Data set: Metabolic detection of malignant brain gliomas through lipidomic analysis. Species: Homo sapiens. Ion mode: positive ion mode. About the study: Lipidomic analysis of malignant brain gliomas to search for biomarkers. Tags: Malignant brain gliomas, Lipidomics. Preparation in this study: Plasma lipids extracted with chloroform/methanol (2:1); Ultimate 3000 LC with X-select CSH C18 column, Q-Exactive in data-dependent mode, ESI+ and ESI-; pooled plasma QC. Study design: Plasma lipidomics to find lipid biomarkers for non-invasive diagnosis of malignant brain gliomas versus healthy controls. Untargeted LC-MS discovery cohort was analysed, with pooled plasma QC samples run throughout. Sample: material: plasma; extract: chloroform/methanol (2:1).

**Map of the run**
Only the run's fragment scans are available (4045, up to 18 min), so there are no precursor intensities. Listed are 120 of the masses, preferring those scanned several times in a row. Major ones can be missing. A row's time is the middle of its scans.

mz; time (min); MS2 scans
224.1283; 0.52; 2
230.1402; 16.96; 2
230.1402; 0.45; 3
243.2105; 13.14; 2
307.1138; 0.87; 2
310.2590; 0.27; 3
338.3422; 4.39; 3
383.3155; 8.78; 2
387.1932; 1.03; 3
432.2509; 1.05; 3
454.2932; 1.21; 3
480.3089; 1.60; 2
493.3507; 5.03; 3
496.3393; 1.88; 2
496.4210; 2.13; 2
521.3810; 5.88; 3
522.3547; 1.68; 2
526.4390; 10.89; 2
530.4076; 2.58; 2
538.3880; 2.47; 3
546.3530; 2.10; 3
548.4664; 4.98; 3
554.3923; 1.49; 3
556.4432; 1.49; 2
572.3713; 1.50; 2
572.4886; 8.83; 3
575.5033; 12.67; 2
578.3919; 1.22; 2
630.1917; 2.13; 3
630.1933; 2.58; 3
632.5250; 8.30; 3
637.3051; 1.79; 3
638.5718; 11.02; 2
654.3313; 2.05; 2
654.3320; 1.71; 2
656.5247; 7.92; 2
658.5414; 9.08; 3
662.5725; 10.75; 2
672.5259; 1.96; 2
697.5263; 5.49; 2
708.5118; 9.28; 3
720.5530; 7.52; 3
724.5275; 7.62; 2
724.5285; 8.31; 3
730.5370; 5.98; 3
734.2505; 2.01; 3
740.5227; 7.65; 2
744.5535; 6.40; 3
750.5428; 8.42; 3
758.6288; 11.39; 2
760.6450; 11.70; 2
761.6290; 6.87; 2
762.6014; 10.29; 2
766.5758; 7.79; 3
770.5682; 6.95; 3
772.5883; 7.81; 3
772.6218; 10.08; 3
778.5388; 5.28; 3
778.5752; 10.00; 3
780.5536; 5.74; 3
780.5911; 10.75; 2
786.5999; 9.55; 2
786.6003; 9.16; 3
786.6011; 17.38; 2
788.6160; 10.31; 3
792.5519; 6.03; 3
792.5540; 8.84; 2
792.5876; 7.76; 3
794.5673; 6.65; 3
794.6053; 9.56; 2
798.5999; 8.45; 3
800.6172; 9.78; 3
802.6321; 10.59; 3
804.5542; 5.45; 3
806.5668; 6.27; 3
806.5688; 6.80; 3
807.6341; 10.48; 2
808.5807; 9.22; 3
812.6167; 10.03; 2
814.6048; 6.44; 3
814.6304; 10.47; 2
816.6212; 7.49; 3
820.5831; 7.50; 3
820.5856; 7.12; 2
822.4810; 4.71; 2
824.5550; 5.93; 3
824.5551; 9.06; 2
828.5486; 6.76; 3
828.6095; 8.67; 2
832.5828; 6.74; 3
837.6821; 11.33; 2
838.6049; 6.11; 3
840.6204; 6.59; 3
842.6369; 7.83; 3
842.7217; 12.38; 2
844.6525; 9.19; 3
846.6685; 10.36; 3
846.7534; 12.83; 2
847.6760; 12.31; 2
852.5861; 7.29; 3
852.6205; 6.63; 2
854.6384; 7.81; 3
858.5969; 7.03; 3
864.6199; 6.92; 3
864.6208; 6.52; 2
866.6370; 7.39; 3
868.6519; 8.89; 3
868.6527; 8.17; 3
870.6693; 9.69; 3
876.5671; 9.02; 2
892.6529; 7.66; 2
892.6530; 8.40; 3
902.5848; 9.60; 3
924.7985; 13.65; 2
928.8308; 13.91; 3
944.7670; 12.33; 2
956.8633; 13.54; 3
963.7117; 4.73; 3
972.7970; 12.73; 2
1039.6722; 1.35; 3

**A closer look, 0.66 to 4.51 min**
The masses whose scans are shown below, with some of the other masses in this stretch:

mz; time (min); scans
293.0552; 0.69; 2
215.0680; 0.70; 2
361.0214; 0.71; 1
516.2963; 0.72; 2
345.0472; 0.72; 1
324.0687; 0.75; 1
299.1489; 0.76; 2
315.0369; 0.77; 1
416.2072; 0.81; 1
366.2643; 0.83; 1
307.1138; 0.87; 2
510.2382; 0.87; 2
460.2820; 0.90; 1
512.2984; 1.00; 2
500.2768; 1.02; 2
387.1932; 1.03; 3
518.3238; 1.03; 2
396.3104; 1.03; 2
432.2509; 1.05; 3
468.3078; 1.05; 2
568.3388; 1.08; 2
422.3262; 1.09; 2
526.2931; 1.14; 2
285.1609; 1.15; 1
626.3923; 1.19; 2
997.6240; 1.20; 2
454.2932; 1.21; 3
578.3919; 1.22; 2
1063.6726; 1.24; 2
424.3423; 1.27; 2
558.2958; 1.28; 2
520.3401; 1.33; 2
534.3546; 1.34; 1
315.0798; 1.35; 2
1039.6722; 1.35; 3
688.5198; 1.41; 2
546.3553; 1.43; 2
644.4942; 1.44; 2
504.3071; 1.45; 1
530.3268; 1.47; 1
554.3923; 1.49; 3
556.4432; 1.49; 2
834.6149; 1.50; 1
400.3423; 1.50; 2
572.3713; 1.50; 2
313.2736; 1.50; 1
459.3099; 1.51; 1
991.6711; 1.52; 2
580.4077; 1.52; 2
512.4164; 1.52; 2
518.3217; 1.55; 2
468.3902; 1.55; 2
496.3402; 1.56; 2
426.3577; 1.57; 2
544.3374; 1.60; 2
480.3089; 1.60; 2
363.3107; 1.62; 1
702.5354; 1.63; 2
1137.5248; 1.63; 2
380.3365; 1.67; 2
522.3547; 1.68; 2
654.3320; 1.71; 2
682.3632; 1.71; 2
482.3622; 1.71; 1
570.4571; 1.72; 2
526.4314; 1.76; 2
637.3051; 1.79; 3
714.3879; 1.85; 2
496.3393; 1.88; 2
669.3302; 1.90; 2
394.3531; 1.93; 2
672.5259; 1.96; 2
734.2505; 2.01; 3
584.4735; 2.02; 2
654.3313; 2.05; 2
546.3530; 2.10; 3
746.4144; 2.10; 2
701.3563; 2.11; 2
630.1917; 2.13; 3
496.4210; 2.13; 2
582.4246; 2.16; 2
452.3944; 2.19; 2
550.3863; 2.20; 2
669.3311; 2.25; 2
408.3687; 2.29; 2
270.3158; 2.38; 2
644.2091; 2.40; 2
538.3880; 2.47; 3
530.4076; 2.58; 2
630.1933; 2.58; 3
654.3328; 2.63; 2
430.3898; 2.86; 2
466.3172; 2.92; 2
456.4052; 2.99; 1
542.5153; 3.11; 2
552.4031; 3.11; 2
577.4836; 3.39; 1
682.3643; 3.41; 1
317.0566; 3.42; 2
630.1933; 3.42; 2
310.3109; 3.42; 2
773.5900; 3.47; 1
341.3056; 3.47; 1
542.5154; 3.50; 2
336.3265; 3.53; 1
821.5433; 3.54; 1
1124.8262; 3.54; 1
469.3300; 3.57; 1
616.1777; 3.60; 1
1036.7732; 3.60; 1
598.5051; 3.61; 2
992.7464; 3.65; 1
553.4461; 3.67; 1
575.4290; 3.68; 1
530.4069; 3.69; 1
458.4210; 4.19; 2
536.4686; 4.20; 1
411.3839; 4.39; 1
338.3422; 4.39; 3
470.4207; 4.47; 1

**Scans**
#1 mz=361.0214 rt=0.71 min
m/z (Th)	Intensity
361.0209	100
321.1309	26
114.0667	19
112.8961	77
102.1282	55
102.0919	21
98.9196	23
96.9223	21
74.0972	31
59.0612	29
Small ions: 102.1282 C6H16N+, 74.0972 C4H12N+, 59.0612 C2H7N2+. No formula scored well. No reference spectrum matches.

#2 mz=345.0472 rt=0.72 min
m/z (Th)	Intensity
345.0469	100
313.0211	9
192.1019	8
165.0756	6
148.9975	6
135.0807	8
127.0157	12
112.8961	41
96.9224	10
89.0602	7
Neutral losses: CH4O to 313.0211. Small ions: 89.0602 C4H9O2+. Often a marker: 89.0602 (polyethylene glycol unit); isomers are possible. No formula scored well. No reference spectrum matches.

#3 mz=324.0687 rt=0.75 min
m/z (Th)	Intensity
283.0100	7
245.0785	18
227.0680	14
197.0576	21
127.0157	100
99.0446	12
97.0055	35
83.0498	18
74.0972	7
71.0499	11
Small ions: 83.0498 C5H7O+, 74.0972 C4H12N+, 71.0499 C4H7O+. Tentative formulas, best first: C12H15NNaO8+ 0.28. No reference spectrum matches.

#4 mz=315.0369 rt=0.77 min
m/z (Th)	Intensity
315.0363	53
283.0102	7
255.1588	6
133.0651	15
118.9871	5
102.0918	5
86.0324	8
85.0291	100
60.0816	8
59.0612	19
Likely formula C7H18O8P2 ([M+Na]+, ion C7H18NaO8P2+). A better scan would help confirm this.
Fragment ions: 85.0291: C4H5O2+ | 118.9871: CH5NaO3P+ | 283.0102: C6H14NaO7P2+ | 315.0363: precursor
Candidates for C7H18O8P2 [M+Na]+, with the chance of each: CP(=O)(O)OCC(CO)(CO)COP(C)(=O)O 0.26 | something else 0.74

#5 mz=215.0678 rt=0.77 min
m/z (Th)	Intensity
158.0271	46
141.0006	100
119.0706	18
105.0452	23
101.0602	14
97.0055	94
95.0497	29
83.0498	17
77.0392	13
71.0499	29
Likely formula C6H15O6P ([M+H]+, ion C6H16O6P+).
Fragment ions: 71.0499: C4H7O+ | 77.0392: C6H5+ | 83.0498: C5H7O+ | 95.0497: C6H7O+ | 97.0055: CH6O3P+ | 101.0602: C5H9O2+ | 119.0706: C5H11O3+
Candidates for C6H15O6P [M+H]+, with the chance of each: CP(=O)(O)OCC(CO)(CO)CO (in silico) 0.19 | CC(O)(CO)C(O)COP(C)(=O)O 0.03 | something else 0.78

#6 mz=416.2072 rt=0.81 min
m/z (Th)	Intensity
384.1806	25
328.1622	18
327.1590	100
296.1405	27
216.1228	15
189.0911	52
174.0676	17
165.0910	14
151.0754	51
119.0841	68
Ion formula probably C23H30NO6+.
Fragment ions: 151.0754: C9H11O2+ | 165.0910: C10H13O2+ | 174.0676: C11H10O2+• | 189.0911: C12H13O2+ | 216.1228: C10H18NO4+ | 296.1405: C19H20O3+• | 327.1590: C20H23O4+ | 384.1806: C22H26NO5+
Candidates for C23H29NO6 [M+H]+, with the chance of each: CCOC(=O)N1CCc2cc(OC)c(OC)cc2C1Cc1ccc(OC)c(OC)c1 0.17 | COC(=O)N(C)CCc1cc(OC)c(OC)cc1C=Cc1ccc(OC)c(OC)c1 0.16 | COc1ccc(CC2c3cc(OC)c(OC)cc3CCN2CCC(=O)O)cc1OC 0.11 | something else 0.56

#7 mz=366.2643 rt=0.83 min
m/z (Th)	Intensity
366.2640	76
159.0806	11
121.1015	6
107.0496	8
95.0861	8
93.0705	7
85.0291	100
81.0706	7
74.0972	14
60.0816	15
Level 3: CAR 14:3 | C21H35NO4 | [M+H]+.
Fragment ions: 60.0816: C3H10N+ | 74.0972: C4H12N+ | 81.0706: C6H9+ | 85.0291: C4H5O2+ | 93.0705: C7H9+ | 95.0861: C7H11+ | 107.0496: C7H7O+ | 121.1015: C9H13+ | 159.0806: C11H11O+ | 366.2640: precursor

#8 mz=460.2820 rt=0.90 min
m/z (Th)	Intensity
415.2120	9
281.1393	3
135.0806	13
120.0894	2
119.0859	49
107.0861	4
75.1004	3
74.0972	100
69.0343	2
Tentative formulas, best first: C23H43NO6P+ 0.53. Top candidate: [M+H]+ of C23H42NO6P. Assuming C23H43NO6P+: assigned ions: 135.0806 C9H11O+, 119.0859 C9H11+, 74.0972 C4H12N+. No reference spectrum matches.

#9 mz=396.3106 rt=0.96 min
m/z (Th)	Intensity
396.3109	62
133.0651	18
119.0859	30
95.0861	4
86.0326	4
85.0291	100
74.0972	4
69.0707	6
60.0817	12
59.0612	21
The ion is C23H42NO4+. Likely class: Fatty Acyls.
Fragment ions: 60.0817: C3H10N+ | 69.0707: C5H9+ | 85.0291: C4H5O2+ | 95.0861: C7H11+ | 119.0859: C9H11+ | 133.0651: C9H9O+ | 396.3109: precursor

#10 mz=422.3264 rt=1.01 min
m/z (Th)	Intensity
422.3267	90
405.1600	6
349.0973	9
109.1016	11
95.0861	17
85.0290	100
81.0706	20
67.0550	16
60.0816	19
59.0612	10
Fragments are those of a acylcarnitine. Mass fits CAR 18:3, C25H43NO4, as [M+H]+. Double-bond position and branching are not determined.
Fragment ions: 60.0816: C3H10N+ | 67.0550: C5H7+ | 81.0706: C6H9+ | 85.0290: C4H5O2+ | 95.0861: C7H11+ | 109.1016: C8H13+ | 422.3267: precursor

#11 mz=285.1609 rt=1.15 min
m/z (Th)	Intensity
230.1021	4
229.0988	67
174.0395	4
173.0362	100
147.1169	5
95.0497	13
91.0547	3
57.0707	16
Likely formula C15H25O3P ([M+H]+, ion C15H26O3P+).
Fragment ions: 57.0707: C4H9+ | 147.1169: C11H15+ | 173.0362: C7H10O3P+ | 229.0988: C11H18O3P+
Candidates for C15H25O3P [M+H]+, with the chance of each: (2,4-ditert-butylphenoxy)-methylphosphinic acid, CC(C)(C)c1ccc(OP(C)(=O)O)c(C(C)(C)C)c1 0.32 | (2,4-ditert-butylphenyl) methyl hydrogen phosphite, COP(O)Oc1ccc(C(C)(C)C)cc1C(C)(C)C 0.18 | something else 0.50

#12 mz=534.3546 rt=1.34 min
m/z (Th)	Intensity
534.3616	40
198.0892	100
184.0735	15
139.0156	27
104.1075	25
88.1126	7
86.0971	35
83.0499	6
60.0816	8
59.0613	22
Likely formula C27H53NO7P ([M]+, ion C27H53NO7P+). Likely class: Glycerophospholipids.
Fragment ions: 60.0816: C3H10N+ | 83.0499: C5H7O+ | 86.0971: C5H12N+ | 88.1126: C5H14N+ | 104.1075: C5H14NO+ | 139.0156: C3H8O4P+ | 184.0735: C5H15NO4P+ | 198.0892: C6H17NO4P+ | 534.3616: precursor
Candidates for C27H53NO7P [M]+, with the chance of each: CCCCCC=CCC=CCCCCCCCC(=O)OCC(O)COP(=O)(OC)OCC[N+](C)(C)C (in silico) 0.16 | CCCCCC=CCC=CCCCCCCCC(=O)OC(CO)COP(=O)(OC)OCC[N+](C)(C)C (in silico) 0.04 | something else 0.80

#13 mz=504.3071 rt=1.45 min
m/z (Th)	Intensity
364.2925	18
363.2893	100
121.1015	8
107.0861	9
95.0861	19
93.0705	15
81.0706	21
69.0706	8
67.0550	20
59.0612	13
LPE 20:3, C25H46NO7P, [M+H]+; lysophosphatidylethanolamine by its class-specific fragments.
Fragment ions: 67.0550: C5H7+ | 69.0706: C5H9+ | 81.0706: C6H9+ | 93.0705: C7H9+ | 95.0861: C7H11+ | 107.0861: C8H11+ | 121.1015: C9H13+ | 363.2893: C23H39O3+

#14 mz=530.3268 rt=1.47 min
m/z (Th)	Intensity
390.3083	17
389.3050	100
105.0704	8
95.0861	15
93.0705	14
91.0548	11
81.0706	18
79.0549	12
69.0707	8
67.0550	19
Fragments are those of a lysophosphatidylethanolamine. Mass fits LPE 22:4, C27H48NO7P, as [M+H]+.
Fragment ions: 67.0550: C5H7+ | 69.0707: C5H9+ | 79.0549: C6H7+ | 81.0706: C6H9+ | 91.0548: C7H7+ | 93.0705: C7H9+ | 95.0861: C7H11+ | 105.0704: C8H9+ | 389.3050: C25H41O3+

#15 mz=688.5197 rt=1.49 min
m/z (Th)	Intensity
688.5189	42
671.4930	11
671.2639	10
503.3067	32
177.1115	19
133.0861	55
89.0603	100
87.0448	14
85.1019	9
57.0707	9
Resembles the [M+NH4]+ spectrum of Polidocanol (CCCCCCCCCCCCOCCOCCOCCOCCOCCOCCOCCOCCOCCO, m/z 600.4681); the precursor differs by +C4H8O2. That gives C34H70O12 ([M+NH4]+). The formula is firmer than the structure.
Fragment ions: 57.0707: C4H9+ | 85.1019: C6H13+ | 87.0448: C4H7O2+ | 89.0603: C4H9O2+ | 133.0861: C6H13O3+ | 503.3067: C22H47O12+ | 671.4930: C34H71O12+ | 688.5189: precursor

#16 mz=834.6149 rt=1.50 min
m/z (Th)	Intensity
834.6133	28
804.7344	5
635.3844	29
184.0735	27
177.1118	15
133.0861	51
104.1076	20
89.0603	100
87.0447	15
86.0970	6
Ion formula probably C41H88NO15+. A better scan would help confirm this.
Fragment ions: 87.0447: C4H7O2+ | 89.0603: C4H9O2+ | 133.0861: C6H13O3+ | 635.3844: C28H59O15+ | 834.6133: precursor

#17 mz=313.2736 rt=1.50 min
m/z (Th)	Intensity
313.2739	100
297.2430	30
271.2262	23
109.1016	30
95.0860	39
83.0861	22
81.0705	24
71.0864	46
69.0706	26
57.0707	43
Likely the lipid MG 16:0 (C19H38O4, [M+H-H2O]+).
Fragment ions: 57.0707: C4H9+ | 69.0706: C5H9+ | 71.0864: C5H11+ | 81.0705: C6H9+ | 83.0861: C6H11+ | 95.0860: C7H11+ | 109.1016: C8H13+ | 297.2430: C18H33O3+ | 313.2739: precursor

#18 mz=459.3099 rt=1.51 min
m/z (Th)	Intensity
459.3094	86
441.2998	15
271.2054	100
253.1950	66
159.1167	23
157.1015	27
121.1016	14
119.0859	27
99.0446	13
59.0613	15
Likely formula C28H42O5 ([M+H]+, ion C28H43O5+).
Fragment ions: 99.0446: C5H7O2+ | 119.0859: C9H11+ | 121.1016: C9H13+ | 157.1015: C12H13+ | 159.1167: C12H15+ | 253.1950: C19H25+ | 271.2054: C19H27O+ | 441.2998: C28H41O4+ | 459.3094: precursor

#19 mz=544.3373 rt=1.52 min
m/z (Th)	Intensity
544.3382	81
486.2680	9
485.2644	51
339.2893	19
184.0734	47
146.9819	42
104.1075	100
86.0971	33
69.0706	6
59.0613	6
C26H52NO7P, [M+Na]+: LPC 18:1 or an isomer (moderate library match).
Fragment ions: 86.0971: C5H12N+ | 104.1075: C5H14NO+ | 146.9819: C2H5NaO4P+ | 485.2644: C23H43NaO7P+ | 544.3382: precursor

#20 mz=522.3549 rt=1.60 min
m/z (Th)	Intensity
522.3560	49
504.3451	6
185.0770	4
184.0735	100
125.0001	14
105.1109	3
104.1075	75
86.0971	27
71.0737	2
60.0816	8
Appears at about the same time as scan 19, and together they fit one molecule, C26H52NO7P, as [M+Na]+ there and [M+H]+ here. Lipid: LPC 18:1 (C26H52NO7P, [M+H]+).
Fragment ions: 60.0816: C3H10N+ | 86.0971: C5H12N+ | 104.1075: C5H14NO+ | 125.0001: C2H6O4P+ | 184.0735: C5H15NO4P+ | 504.3451: C26H51NO6P+ | 522.3560: precursor

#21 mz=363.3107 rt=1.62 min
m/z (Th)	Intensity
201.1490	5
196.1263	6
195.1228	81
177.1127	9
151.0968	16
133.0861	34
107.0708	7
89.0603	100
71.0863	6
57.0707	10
The ion is C20H43O5+.
Fragment ions: 57.0707: C4H9+ | 71.0863: C5H11+ | 107.0708: C4H11O3+ | 151.0968: C6H15O4+ | 195.1228: C8H19O5+

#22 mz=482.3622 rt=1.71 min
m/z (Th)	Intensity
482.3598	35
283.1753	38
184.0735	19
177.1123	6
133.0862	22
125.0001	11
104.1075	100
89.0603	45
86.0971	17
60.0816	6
Tentatively the lipid LPC O-16:0 (C24H52NO6P, [M+H]+).
Fragment ions: 60.0816: C3H10N+ | 86.0971: C5H12N+ | 104.1075: C5H14NO+ | 125.0001: C2H6O4P+ | 184.0735: C5H15NO4P+ | 482.3598: precursor

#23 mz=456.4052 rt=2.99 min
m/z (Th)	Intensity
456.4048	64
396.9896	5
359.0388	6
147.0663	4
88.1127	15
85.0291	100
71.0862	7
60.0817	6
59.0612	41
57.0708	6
Ion formula probably C27H54NO4+.
Fragment ions: 57.0708: C4H9+ | 60.0817: C3H10N+ | 71.0862: C5H11+ | 85.0291: C4H5O2+ | 88.1127: C5H14N+ | 147.0663: C6H11O4+ | 456.4048: precursor

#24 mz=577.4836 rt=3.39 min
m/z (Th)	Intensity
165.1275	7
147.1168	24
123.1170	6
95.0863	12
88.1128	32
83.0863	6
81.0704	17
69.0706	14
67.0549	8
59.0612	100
Small ions: 147.1168 C11H15+, 123.1170 C9H15+, 95.0863 C7H11+, 88.1128 C5H14N+, 83.0863 C6H11+, 81.0704 C6H9+, 69.0706 C5H9+, 67.0549 C5H7+, 59.0612 C2H7N2+. Tentative formulas, best first: C37H61N4O+ 0.26. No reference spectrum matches.

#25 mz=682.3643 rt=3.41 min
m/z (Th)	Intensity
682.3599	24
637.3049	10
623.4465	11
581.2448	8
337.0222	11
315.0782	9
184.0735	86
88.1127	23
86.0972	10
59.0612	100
Small ions: 88.1127 C5H14N+, 86.0972 C5H12N+, 59.0612 C2H7N2+. No formula scored well. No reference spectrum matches.

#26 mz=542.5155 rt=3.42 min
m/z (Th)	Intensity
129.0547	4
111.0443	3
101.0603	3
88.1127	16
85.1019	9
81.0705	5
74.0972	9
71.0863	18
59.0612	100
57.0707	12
Ion formula probably C33H68NO4+. The call may need more than this one scan. Some main peaks are unassigned, so the spectrum may be mixed.

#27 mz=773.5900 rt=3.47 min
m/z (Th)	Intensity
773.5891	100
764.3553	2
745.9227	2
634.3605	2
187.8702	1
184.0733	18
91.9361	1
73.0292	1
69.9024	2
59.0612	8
Small ions: 73.0292 C3H5O2+, 59.0612 C2H7N2+. No formula scored well. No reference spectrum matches.

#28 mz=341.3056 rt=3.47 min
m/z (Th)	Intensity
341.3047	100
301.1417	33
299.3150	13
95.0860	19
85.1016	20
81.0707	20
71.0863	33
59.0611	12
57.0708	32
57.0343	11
The ion is C21H41O3+. A better scan would help confirm this.
Fragment ions: 57.0343: C3H5O+ | 57.0708: C4H9+ | 71.0863: C5H11+ | 81.0707: C6H9+ | 85.1016: C6H13+ | 95.0860: C7H11+ | 341.3047: precursor

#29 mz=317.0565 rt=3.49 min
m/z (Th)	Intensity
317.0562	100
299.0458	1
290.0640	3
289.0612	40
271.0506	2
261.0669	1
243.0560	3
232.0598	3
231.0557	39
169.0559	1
Tentative formulas, best first: C13H14N2NaO4S+ 0.17. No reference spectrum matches.

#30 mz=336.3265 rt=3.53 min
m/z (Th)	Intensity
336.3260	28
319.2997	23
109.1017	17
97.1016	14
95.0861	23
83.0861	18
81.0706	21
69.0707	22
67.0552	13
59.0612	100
The ion is C22H42NO+. A better scan would help confirm this.
Fragment ions: 67.0552: C5H7+ | 69.0707: C5H9+ | 81.0706: C6H9+ | 83.0861: C6H11+ | 95.0861: C7H11+ | 97.1016: C7H13+ | 109.1017: C8H13+ | 319.2997: C22H39O+ | 336.3260: precursor

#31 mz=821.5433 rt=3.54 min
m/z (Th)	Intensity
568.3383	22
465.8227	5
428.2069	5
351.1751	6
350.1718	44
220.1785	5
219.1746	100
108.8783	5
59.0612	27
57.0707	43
Small ions: 59.0612 C2H7N2+, 57.0707 C4H9+. No formula scored well. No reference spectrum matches.

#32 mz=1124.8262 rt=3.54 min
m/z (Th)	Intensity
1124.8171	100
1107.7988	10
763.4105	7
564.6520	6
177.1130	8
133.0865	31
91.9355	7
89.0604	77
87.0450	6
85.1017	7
Small ions: 89.0604 C4H9O2+, 87.0450 C4H7O2+, 85.1017 C6H13+. Often a marker: 89.0604 (polyethylene glycol unit); isomers are possible. No formula scored well. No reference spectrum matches.

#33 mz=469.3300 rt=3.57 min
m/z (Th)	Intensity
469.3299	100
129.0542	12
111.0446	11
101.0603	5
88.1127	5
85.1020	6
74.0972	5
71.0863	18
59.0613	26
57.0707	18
Ion formula probably C28H46NaO4+. This ion alone may not settle the call.
Fragment ions: 57.0707: C4H9+ | 71.0863: C5H11+ | 85.1020: C6H13+ | 101.0603: C5H9O2+ | 111.0446: C6H7O2+ | 129.0542: C6H9O3+ | 469.3299: precursor

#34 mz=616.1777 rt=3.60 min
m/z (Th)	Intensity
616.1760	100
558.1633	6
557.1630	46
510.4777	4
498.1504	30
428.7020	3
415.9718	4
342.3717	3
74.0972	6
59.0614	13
Small ions: 74.0972 C4H12N+, 59.0614 C2H7N2+. No formula scored well. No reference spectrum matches.

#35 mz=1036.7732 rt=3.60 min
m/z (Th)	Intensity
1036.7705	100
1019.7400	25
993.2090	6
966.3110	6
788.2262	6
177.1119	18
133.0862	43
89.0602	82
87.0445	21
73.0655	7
Likely formula C52H106O18 ([M+NH4]+, ion C52H110NO18+).
Fragment ions: 73.0655: C4H9O+ | 87.0445: C4H7O2+ | 89.0602: C4H9O2+ | 133.0862: C6H13O3+ | 177.1119: C8H17O4+ | 1036.7705: precursor
Candidates for C52H106O18 [M+NH4]+, with the chance of each: CCCCCCCCCCCCCCCCCCOCCOCCOCCOCCOCCOCCOCCOCCOCCOCCOCCOCCOCCOCCOCCOCCOCCO 0.48 | something else 0.52

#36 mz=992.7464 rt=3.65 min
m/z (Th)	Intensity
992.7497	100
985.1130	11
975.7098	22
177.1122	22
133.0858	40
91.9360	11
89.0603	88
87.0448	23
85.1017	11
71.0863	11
Likely formula C50H102O17 ([M+NH4]+, ion C50H106NO17+).
Fragment ions: 71.0863: C5H11+ | 85.1017: C6H13+ | 87.0448: C4H7O2+ | 89.0603: C4H9O2+ | 133.0858: C6H13O3+ | 177.1122: C8H17O4+ | 992.7497: precursor
Candidates for C50H102O17 [M+NH4]+, with the chance of each: CCCCCCCCCCCCCCCCCCOCCOCCOCCOCCOCCOCCOCCOCCOCCOCCOCCOCCOCCOCCOCCOCCO 0.50 | CC(C)CCCCCCCCCCCCCCCOCCOCCOCCOCCOCCOCCOCCOCCOCCOCCOCCOCCOCCOCCOCCOCCO 0.08 | something else 0.42

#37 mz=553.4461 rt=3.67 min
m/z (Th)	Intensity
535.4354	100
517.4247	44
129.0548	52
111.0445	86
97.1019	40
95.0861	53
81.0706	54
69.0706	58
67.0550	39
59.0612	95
Small ions: 97.1019 C7H13+, 95.0861 C7H11+, 81.0706 C6H9+, 69.0706 C5H9+, 67.0550 C5H7+, 59.0612 C2H7N2+. Tentative formulas, best first: C29H57N6O4+ 0.11. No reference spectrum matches.

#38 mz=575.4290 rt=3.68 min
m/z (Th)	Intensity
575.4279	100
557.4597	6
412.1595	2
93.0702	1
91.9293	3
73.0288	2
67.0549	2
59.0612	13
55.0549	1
Small ions: 93.0702 C7H9+, 73.0288 C3H5O2+, 67.0549 C5H7+, 59.0612 C2H7N2+, 55.0549 C4H7+. No formula scored well. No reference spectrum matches.

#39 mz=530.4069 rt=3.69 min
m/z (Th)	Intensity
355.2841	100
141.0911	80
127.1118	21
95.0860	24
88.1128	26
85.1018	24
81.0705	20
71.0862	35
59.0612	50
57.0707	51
The ion is C29H56NO7+. Likely class: Glycerolipids. A better scan would help confirm this.
Fragment ions: 57.0707: C4H9+ | 71.0862: C5H11+ | 81.0705: C6H9+ | 85.1018: C6H13+ | 95.0860: C7H11+ | 127.1118: C8H15O+ | 141.0911: C8H13O2+ | 355.2841: C21H39O4+

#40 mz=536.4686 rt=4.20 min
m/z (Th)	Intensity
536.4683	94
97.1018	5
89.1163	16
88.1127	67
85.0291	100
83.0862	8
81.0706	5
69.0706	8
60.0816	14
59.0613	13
Likely the lipid CAR 26:2 (C33H61NO4, [M+H]+).
Fragment ions: 60.0816: C3H10N+ | 69.0706: C5H9+ | 81.0706: C6H9+ | 83.0862: C6H11+ | 85.0291: C4H5O2+ | 88.1127: C5H14N+ | 97.1018: C7H13+ | 536.4683: precursor

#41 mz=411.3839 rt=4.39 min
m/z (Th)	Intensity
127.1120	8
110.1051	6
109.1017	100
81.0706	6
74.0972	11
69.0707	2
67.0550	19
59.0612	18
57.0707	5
Likely formula C26H50O3 ([M+H]+, ion C26H51O3+).
Fragment ions: 57.0707: C4H9+ | 67.0550: C5H7+ | 81.0706: C6H9+ | 109.1017: C8H13+ | 127.1120: C8H15O+

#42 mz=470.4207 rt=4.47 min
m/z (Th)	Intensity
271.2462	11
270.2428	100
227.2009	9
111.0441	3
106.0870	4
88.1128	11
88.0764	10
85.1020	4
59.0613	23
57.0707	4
[M+H]+ of C28H55NO4; a weak lead is 2-[dodecanoyl(2-hydroxyethyl)amino]ethyl dodecanoate, CCCCCCCCCCCC(=O)OCCN(CCO)C(=O)CCCCCCCCCCC or something close to it.
Fragment ions: 57.0707: C4H9+ | 88.0764: C4H10NO+ | 88.1128: C5H14N+ | 227.2009: C14H27O2+ | 270.2428: C16H32NO2+

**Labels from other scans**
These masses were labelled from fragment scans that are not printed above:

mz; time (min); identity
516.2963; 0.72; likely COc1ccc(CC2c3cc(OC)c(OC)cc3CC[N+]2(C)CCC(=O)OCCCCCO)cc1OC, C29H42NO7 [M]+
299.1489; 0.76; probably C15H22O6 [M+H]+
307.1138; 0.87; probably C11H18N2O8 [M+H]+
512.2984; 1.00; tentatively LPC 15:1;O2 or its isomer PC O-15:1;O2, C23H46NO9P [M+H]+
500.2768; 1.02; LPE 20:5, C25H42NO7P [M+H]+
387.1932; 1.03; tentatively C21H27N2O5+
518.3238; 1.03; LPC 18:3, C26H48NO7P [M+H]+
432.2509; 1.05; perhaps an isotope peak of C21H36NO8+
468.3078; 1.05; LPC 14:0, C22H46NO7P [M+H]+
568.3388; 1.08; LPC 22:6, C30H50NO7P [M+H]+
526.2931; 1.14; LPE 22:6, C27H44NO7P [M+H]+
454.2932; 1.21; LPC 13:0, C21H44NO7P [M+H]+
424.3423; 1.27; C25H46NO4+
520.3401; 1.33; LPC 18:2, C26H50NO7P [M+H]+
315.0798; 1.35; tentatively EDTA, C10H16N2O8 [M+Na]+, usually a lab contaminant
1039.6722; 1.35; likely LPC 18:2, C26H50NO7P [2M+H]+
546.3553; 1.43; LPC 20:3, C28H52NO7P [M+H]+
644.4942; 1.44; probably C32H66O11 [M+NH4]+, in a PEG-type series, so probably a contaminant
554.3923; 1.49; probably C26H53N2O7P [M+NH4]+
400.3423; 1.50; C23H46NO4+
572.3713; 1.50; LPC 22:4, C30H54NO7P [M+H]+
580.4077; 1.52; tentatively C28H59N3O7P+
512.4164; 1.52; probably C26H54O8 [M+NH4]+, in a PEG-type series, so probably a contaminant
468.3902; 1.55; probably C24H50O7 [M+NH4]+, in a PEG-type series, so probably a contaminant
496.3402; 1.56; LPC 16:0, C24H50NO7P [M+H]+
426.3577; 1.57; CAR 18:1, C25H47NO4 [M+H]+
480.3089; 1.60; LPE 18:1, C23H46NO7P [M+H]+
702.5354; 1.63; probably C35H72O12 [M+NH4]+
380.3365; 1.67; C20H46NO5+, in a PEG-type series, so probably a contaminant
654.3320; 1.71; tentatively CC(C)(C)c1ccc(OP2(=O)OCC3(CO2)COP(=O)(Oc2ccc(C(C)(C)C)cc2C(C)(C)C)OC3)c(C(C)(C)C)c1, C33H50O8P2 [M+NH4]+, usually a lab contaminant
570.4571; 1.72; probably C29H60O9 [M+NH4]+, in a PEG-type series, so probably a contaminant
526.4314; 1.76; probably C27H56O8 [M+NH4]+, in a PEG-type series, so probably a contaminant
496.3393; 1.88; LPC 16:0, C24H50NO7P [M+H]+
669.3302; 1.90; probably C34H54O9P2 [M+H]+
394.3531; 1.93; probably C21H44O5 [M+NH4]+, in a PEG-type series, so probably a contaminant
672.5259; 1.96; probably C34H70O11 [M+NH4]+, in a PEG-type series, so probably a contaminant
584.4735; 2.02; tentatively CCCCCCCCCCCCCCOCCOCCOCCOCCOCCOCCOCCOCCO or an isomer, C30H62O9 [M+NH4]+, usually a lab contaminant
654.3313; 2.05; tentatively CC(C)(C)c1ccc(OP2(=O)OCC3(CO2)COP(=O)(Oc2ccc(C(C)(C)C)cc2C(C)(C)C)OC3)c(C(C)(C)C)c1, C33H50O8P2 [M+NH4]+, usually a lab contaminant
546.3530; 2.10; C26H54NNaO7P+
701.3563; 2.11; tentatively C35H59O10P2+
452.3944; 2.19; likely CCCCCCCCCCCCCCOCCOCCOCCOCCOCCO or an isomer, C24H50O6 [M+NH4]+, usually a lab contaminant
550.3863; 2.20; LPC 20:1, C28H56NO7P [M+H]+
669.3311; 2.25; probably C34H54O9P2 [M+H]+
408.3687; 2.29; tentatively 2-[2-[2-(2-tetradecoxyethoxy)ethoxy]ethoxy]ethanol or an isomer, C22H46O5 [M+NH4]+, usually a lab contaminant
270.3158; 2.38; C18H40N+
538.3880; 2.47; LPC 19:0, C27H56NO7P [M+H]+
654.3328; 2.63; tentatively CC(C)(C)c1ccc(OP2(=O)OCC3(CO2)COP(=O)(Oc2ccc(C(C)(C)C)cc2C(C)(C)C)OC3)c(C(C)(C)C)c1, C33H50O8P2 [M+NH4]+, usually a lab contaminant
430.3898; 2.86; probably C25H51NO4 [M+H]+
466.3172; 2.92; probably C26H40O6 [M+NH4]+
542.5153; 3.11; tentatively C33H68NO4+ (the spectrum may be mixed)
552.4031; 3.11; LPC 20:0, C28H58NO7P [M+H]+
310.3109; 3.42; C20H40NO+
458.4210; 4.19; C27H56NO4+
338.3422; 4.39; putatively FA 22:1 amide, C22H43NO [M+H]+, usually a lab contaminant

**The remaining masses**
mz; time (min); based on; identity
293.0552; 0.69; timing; probably [M+H]+ of the molecule that gives 315.0369 (C7H18O8P2)
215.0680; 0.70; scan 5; probably C6H15O6P [M+H]+
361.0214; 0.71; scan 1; unlabelled
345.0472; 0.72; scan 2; unlabelled
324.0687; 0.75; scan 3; unlabelled
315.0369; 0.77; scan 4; probably C7H18O8P2 [M+Na]+
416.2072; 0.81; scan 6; tentatively C23H30NO6+
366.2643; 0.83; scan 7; CAR 14:3, C21H35NO4 [M+H]+
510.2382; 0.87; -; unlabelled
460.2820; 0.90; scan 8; unlabelled
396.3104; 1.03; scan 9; C23H42NO4+
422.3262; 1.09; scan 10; CAR 18:3, C25H43NO4 [M+H]+
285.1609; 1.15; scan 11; probably C15H25O3P [M+H]+
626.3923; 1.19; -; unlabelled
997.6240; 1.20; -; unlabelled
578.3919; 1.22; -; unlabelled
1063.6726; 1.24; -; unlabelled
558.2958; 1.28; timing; probably [M+K]+ of the molecule that gives 520.3401 (LPC 18:2)
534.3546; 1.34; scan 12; probably C27H53NO7P [M]+
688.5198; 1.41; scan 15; probably C34H70O12 [M+NH4]+, in a PEG-type series, so probably a contaminant
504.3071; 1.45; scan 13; LPE 20:3, C25H46NO7P [M+H]+
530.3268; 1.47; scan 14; LPE 22:4, C27H48NO7P [M+H]+
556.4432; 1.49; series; likely a PEG-type polymer or detergent, one of a series 44.026 Da apart in neutral mass
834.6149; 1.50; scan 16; tentatively C41H88NO15+
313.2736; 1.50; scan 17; likely MG 16:0, C19H38O4 [M+H-H2O]+
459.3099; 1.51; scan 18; probably C28H42O5 [M+H]+
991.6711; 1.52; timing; probably [2M+H]+ of the molecule that gives 496.3402 (LPC 16:0)
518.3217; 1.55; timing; probably [M+Na]+ of the molecule that gives 496.3402 (LPC 16:0)
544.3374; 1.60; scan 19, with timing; probably [M+Na]+ of the molecule that gives 522.3547 (LPC 18:1)
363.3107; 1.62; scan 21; C20H43O5+
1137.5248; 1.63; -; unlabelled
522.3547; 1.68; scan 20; LPC 18:1, C26H52NO7P [M+H]+
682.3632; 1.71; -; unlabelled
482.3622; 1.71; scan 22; tentatively LPC O-16:0, C24H52NO6P [M+H]+
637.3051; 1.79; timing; probably [M+H]+ of the molecule that gives 654.3320 (C33H50O8P2), usually a lab contaminant
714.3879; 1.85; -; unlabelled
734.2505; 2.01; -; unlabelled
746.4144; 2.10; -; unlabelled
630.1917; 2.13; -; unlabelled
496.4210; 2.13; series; likely a PEG-type polymer or detergent, one of a series 44.026 Da apart in neutral mass
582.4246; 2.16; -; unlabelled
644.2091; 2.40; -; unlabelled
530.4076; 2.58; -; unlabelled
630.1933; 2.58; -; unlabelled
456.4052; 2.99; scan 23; tentatively C27H54NO4+
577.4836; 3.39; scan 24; unlabelled
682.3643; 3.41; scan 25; unlabelled
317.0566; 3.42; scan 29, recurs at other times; unlabelled (perhaps background, or a peak's tail)
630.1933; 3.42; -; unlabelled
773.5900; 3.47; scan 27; unlabelled
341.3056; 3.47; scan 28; probably C21H41O3+
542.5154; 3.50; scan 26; tentatively C33H68NO4+ (the spectrum may be mixed)
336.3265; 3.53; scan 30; probably C22H42NO+
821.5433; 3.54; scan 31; unlabelled
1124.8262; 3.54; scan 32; unlabelled
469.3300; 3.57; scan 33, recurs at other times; tentatively C28H46NaO4+ (perhaps background, or a peak's tail)
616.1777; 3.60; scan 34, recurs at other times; unlabelled (perhaps background, or a peak's tail)
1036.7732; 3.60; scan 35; probably C52H106O18 [M+NH4]+
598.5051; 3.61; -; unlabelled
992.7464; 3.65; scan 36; probably C50H102O17 [M+NH4]+
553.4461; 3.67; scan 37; unlabelled
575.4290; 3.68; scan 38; unlabelled
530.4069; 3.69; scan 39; probably C29H56NO7+
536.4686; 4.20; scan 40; likely CAR 26:2, C33H61NO4 [M+H]+
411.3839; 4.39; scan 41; probably C26H50O3 [M+H]+
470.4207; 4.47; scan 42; tentatively 2-[dodecanoyl(2-hydroxyethyl)amino]ethyl dodecanoate or an isomer, C28H55NO4 [M+H]+, usually a lab contaminant

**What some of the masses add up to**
- At 0.77 min, 2 masses probably come from one molecule, C7H18O8P2: 315.0369 [M+Na]+ and 293.0552 [M+H]+.
- At 1.33 min, 2 masses probably come from one molecule, LPC 18:2 (C26H50NO7P): 520.3401 [M+H]+ and 558.2958 [M+K]+.
- At 1.56 min, 3 masses probably come from one molecule, LPC 16:0 (C24H50NO7P): 496.3402 [M+H]+, 518.3217 [M+Na]+ and 991.6711 [2M+H]+.
- At 1.68 min, 2 masses probably come from one molecule, LPC 18:1 (C26H52NO7P): 522.3547 [M+H]+ and 544.3374 [M+Na]+.
- At 1.71 min, 2 masses probably come from one molecule, tentatively CC(C)(C)c1ccc(OP2(=O)OCC3(CO2)COP(=O)(Oc2ccc(C(C)(C)C)cc2C(C)(C)C)OC3)c(C(C)(C)C)c1 (C33H50O8P2), usually a lab contaminant: 654.3320 [M+NH4]+ and 637.3051 [M+H]+.